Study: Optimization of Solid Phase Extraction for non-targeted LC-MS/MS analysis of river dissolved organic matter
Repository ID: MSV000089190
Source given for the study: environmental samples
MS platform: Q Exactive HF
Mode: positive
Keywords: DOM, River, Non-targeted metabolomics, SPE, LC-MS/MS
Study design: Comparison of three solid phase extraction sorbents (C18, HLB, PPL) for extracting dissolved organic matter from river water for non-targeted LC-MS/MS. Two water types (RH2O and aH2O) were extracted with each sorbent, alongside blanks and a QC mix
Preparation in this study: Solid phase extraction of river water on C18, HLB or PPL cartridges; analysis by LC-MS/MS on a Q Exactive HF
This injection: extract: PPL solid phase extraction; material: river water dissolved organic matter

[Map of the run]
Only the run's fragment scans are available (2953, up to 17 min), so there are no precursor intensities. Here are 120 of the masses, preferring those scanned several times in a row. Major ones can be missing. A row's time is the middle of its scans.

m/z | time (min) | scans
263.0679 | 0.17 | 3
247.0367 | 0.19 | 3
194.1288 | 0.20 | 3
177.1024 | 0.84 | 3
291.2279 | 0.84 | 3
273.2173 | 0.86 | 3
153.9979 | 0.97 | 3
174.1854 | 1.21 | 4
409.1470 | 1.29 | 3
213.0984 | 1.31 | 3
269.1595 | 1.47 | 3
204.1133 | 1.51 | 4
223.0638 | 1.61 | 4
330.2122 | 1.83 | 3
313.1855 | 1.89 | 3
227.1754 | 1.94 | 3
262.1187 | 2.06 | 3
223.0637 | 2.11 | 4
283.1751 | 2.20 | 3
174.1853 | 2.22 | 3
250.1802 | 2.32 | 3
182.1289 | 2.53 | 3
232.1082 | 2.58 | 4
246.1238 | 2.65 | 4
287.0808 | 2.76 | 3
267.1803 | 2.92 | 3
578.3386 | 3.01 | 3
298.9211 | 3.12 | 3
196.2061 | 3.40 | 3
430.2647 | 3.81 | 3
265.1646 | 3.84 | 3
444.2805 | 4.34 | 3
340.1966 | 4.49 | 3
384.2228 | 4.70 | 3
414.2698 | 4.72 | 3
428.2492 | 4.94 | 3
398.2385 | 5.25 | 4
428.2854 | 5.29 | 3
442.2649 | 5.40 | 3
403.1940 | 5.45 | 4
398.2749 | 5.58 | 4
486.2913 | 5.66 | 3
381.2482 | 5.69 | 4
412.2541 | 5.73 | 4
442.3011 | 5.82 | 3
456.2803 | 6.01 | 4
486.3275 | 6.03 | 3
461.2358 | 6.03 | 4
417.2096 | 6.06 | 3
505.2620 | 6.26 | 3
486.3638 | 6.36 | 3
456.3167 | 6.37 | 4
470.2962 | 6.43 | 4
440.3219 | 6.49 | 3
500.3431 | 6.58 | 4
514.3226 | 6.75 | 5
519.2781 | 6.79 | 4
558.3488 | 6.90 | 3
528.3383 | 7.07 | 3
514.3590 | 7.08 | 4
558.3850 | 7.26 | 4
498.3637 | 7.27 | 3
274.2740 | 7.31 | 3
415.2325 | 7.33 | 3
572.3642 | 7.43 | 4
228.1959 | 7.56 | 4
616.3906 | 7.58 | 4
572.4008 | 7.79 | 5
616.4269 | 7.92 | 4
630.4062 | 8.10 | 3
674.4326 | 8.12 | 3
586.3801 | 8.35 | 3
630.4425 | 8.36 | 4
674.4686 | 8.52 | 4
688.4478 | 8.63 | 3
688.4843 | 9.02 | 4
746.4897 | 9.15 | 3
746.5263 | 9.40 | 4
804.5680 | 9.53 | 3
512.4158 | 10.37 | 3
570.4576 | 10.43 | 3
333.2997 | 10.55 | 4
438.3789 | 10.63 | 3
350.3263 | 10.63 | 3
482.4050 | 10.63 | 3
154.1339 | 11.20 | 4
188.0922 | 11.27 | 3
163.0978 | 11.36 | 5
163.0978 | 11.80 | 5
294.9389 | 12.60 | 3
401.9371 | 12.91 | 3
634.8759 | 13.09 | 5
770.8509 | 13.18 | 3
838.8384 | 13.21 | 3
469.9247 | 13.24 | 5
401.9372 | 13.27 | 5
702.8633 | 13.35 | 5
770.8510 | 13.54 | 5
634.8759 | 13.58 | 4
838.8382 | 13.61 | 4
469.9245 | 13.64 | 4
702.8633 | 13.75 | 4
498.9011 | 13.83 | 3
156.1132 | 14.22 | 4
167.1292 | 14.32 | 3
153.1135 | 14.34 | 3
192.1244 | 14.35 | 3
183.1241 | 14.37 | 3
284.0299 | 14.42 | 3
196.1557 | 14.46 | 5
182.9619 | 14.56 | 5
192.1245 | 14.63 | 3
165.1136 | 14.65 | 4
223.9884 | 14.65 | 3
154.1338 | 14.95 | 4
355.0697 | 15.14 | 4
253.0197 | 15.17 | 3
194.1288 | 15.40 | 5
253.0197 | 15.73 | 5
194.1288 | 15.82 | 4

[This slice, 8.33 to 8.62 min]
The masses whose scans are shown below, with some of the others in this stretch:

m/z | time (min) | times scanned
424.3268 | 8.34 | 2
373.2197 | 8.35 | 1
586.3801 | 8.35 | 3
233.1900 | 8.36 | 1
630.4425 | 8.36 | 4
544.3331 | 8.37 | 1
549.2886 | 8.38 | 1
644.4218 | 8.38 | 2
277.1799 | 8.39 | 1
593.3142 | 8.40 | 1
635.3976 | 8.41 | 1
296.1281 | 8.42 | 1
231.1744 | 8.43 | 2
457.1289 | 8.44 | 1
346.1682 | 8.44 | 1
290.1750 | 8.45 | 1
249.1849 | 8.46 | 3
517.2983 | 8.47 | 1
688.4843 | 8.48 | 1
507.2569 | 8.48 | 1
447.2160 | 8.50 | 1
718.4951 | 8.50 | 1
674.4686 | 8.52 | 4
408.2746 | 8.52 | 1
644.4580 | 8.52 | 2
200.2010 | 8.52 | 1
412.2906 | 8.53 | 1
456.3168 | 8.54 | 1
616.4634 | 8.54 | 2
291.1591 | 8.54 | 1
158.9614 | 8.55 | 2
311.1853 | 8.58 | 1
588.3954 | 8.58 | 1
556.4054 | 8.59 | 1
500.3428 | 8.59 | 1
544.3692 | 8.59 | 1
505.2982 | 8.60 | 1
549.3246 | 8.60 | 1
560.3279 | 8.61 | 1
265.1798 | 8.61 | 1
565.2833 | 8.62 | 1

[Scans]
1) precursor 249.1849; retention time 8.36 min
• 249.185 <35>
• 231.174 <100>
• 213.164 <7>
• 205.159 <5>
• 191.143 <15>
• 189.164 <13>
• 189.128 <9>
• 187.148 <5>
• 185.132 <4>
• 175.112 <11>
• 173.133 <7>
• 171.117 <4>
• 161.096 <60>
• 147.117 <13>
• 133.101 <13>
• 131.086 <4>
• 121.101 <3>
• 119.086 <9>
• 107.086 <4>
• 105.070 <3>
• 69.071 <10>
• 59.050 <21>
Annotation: C16H25O2+; most likely C16H24O2 as [M+H]+. No structure assigned.

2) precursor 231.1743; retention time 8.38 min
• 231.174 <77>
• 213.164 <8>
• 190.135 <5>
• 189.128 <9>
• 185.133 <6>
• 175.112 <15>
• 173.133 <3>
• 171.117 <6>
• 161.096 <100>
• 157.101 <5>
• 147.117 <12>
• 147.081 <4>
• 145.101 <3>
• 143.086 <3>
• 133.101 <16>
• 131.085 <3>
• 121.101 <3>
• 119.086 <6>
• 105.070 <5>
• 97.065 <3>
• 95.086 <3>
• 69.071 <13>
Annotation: The ion is C16H23O+.

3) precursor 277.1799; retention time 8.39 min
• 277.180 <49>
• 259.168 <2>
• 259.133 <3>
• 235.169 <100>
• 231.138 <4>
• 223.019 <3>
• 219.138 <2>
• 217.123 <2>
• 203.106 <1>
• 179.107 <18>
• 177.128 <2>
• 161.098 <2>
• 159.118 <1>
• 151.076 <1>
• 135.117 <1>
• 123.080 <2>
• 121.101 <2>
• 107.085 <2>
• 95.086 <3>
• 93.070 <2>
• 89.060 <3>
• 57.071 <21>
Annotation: The ion is C17H25O3+.

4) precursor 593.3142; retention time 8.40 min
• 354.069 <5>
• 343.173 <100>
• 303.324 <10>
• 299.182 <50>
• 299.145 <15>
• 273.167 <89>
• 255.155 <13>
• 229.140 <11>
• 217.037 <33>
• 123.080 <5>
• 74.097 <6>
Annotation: Small ions: 74.097 C4H12N+.

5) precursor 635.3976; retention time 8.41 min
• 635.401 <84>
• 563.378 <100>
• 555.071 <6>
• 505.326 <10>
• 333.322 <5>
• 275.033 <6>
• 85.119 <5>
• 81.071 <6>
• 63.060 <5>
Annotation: C30H60NaO12+; most likely C30H60O12 as [M+Na]+. No structure assigned. Another ion of the same compound would help confirm this.

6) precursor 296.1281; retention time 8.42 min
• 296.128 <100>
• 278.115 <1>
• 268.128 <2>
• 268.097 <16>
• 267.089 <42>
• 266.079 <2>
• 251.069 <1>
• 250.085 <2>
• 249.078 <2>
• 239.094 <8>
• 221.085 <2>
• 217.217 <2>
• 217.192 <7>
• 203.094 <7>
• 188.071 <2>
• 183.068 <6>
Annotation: Losses from the precursor: C2H4 to 268.097. C18H18NO3+; most likely C18H17NO3 as [M+H]+. No structure assigned.

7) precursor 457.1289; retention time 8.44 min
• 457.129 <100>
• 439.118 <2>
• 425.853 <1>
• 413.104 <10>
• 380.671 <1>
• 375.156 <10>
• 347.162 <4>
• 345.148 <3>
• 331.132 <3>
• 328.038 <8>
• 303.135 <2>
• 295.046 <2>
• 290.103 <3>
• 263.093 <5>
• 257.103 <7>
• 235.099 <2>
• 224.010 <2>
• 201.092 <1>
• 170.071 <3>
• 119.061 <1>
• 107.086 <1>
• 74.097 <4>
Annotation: Small ions: 119.061 C7H7N2+, 107.086 C8H11+, 74.097 C4H12N+. Formula candidates: C20H21N6O5S+ 0.45.

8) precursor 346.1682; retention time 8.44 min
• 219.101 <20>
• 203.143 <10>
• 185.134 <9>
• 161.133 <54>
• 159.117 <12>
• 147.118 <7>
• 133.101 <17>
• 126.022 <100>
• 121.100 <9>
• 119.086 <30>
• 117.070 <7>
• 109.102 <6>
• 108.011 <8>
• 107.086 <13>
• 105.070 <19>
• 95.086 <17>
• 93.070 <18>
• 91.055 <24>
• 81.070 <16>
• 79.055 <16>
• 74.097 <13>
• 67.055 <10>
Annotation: Ion formula probably C16H28NO5S+.

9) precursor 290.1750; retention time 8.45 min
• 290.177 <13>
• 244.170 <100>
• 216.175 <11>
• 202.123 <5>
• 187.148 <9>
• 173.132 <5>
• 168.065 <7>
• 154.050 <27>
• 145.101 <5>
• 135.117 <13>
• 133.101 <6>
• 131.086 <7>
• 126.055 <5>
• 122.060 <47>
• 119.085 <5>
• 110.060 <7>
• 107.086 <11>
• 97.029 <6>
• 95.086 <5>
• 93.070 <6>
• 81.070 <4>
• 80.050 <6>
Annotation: The ion is C17H24NO3+.

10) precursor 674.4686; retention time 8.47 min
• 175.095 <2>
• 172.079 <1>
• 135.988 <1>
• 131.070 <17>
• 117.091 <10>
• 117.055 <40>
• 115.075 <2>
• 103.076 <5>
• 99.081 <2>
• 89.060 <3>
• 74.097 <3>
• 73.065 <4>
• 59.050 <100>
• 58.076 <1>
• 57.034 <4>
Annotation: Ion formula probably C32H68NO13+.
Possible structures for C32H64O13 [M+NH4]+ (probability):
CC(O)COC(C)COC(C)COC(C)COC(C)COC(C)COC(C)COC(C)COC(C)COC(C)COCC(=O)O (in silico) 13%
something else 87%

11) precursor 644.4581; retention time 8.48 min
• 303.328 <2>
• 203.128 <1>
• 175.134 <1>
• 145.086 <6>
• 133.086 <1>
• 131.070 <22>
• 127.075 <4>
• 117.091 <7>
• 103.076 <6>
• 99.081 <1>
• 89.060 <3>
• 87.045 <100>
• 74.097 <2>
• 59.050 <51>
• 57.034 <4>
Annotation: Ion formula probably C31H66NO12+.

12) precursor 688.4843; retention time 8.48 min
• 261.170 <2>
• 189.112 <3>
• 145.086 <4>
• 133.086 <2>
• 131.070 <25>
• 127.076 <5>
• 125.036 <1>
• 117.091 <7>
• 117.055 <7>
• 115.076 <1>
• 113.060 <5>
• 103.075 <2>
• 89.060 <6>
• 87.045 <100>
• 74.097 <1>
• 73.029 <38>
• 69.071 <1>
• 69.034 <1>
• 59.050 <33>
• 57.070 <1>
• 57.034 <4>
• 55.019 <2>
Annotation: C33H70NO13+; most likely C33H66O13 as [M+NH4]+. No structure assigned.
Possible structures for C33H66O13 [M+NH4]+ (probability):
CC(O)COC(C)COC(C)COC(C)COC(C)COC(C)COC(C)COC(C)COC(C)COC(C)COCCC(=O)O 16%
CCCCCCCCOCCOCCOCCOCCOCCOCCOCCOCCOCCOCCOCCC(=O)OCC 13%
CCCCCCOCCOCCOCCOCCOCCOCCOCCOCCOCCOCCOCCC(=O)OC(C)(C)C 7%
CCCCCCCCCCOCCOCCOCCOCCOCCOCCOCCOCCOCCOCCOCCC(=O)O 5%
something else 59%

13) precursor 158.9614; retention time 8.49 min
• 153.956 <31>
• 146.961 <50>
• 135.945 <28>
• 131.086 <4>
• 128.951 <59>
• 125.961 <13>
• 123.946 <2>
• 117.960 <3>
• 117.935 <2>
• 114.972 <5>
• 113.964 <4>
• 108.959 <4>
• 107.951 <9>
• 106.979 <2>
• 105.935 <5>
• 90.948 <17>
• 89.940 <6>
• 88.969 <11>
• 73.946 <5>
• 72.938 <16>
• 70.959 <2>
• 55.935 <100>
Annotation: Reads as salt cluster ion.

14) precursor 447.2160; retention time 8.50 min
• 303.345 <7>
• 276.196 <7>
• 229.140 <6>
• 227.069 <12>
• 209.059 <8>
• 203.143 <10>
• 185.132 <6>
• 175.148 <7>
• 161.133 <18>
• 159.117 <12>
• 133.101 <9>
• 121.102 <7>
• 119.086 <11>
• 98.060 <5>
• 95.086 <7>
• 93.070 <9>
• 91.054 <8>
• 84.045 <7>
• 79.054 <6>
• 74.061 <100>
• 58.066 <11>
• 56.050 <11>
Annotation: Small ions: 161.133 C12H17+, 159.117 C12H15+, 133.101 C10H13+, 119.086 C9H11+, 93.070 C7H9+.

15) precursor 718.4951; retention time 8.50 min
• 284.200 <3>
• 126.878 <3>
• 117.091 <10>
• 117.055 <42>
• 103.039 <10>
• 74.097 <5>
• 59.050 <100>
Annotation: Ion formula probably C34H72NO14+.

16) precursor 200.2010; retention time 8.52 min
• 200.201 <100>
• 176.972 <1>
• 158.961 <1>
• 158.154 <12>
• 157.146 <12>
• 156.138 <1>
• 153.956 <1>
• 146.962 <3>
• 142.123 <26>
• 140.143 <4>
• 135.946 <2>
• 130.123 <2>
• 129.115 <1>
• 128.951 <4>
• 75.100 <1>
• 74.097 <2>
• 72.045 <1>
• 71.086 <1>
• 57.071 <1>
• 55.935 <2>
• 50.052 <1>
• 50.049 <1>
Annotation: C12H26NO+; most likely C12H25NO as [M+H]+. No structure assigned.

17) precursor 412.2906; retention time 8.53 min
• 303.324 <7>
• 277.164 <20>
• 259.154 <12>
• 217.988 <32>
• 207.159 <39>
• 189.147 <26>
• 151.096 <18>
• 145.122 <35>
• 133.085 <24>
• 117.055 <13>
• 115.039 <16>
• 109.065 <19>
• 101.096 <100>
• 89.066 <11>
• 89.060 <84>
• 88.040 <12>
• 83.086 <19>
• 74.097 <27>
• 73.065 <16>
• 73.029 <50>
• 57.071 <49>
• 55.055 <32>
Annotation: Ion formula probably C19H42NO8+.

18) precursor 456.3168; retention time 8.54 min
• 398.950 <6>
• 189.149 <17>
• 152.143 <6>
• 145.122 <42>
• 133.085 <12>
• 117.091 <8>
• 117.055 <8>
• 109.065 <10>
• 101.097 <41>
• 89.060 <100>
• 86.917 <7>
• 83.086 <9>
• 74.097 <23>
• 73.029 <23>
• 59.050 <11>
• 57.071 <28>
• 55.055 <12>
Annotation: Ion formula probably C21H46NO9+.

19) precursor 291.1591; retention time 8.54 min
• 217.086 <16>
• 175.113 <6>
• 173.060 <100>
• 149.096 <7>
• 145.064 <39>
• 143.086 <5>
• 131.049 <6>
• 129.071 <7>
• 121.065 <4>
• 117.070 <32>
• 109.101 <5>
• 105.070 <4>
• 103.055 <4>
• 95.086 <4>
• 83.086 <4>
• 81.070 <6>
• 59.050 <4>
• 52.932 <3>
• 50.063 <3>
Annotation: C17H23O4+; most likely C17H22O4 as [M+H]+. No structure assigned.

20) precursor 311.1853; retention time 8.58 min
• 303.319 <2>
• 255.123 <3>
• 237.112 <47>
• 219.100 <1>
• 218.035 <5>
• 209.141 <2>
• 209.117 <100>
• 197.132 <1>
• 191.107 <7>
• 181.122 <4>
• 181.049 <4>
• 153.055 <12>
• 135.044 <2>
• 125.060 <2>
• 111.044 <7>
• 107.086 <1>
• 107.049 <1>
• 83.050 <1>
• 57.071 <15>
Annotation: C17H27O5+; most likely C17H26O5 as [M+H]+. No structure assigned.

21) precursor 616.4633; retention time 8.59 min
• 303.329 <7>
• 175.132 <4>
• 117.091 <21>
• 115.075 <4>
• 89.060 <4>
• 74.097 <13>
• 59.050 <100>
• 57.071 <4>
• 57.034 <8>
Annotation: Tentatively PPG (10), CC(O)COC(C)COC(C)COC(C)COC(C)COC(C)COC(C)COC(C)COC(C)COC(C)CO (C30H62O11, [M+NH4]+).
Possible structures for C30H62O11 [M+NH4]+ (probability):
PPG (10), CC(O)COC(C)COC(C)COC(C)COC(C)COC(C)COC(C)COC(C)COC(C)COC(C)CO 58%
CC(O)COC(C)COC(C)COC(C)COC(C)COCC(C)OCC(C)OCC(C)OCC(C)OCC(C)O 9%
something else 33%

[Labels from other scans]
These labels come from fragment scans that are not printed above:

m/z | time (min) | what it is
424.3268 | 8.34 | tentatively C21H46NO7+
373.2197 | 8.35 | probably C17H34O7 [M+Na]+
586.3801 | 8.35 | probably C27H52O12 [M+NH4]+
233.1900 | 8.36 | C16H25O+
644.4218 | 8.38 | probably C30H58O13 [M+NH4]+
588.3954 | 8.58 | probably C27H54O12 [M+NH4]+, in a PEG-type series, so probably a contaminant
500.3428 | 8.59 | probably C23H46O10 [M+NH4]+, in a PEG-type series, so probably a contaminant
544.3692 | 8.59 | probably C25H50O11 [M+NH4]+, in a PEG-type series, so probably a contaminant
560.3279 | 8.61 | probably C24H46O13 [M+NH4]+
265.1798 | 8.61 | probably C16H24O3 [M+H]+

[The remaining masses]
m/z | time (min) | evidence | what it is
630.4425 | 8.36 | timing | probably [M+NH4]+ of the molecule that gives 635.3976 (C30H60O12)
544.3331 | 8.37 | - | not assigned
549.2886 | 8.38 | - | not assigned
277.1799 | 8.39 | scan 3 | C17H25O3+
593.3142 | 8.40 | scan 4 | not assigned
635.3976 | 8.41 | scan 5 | probably C30H60O12 [M+Na]+
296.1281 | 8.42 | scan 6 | probably C18H17NO3 [M+H]+
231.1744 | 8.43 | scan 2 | C16H23O+
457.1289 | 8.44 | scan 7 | not assigned
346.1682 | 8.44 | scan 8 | tentatively C16H28NO5S+
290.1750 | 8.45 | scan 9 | C17H24NO3+
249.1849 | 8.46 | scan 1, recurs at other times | probably C16H24O2 [M+H]+ (perhaps background, or a peak's tail)
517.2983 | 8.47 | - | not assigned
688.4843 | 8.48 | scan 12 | probably C33H66O13 [M+NH4]+
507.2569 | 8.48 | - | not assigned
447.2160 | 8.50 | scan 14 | not assigned
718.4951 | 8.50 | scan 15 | tentatively C34H72NO14+
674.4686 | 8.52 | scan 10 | tentatively C32H68NO13+
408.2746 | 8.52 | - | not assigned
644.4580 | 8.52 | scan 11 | tentatively C31H66NO12+
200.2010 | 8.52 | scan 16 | probably C12H25NO [M+H]+
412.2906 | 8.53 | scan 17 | tentatively C19H42NO8+, in a PEG-type series, so probably a contaminant
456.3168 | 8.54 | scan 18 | tentatively C21H46NO9+, in a PEG-type series, so probably a contaminant
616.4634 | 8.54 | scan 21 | tentatively PPG (10), C30H62O11 [M+NH4]+, usually a lab contaminant
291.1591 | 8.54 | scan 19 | probably C17H22O4 [M+H]+
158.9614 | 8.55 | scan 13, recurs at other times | probably a salt cluster ion (perhaps background, or a peak's tail)
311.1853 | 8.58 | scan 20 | probably C17H26O5 [M+H]+
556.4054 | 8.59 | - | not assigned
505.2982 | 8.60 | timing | probably [M+Na]+ of the molecule that gives 500.3428 (C23H46O10), in a PEG-type series, so probably a contaminant
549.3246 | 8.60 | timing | probably [M+Na]+ of the molecule that gives 544.3692 (C25H50O11), in a PEG-type series, so probably a contaminant
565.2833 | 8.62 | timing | probably [M+Na]+ of the molecule that gives 560.3279 (C24H46O13)

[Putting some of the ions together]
- At 8.41 min, 2 masses probably come from one molecule, C30H60O12: 635.3976 [M+Na]+ and 630.4425 [M+NH4]+.
- At 8.59 min, 2 masses probably come from one molecule, C23H46O10, in a PEG-type series, so probably a contaminant: 500.3428 [M+NH4]+ and 505.2982 [M+Na]+.
- At 8.59 min, 2 masses probably come from one molecule, C25H50O11, in a PEG-type series, so probably a contaminant: 544.3692 [M+NH4]+ and 549.3246 [M+Na]+.
- At 8.61 min, 2 masses probably come from one molecule, C24H46O13: 560.3279 [M+NH4]+ and 565.2833 [M+Na]+.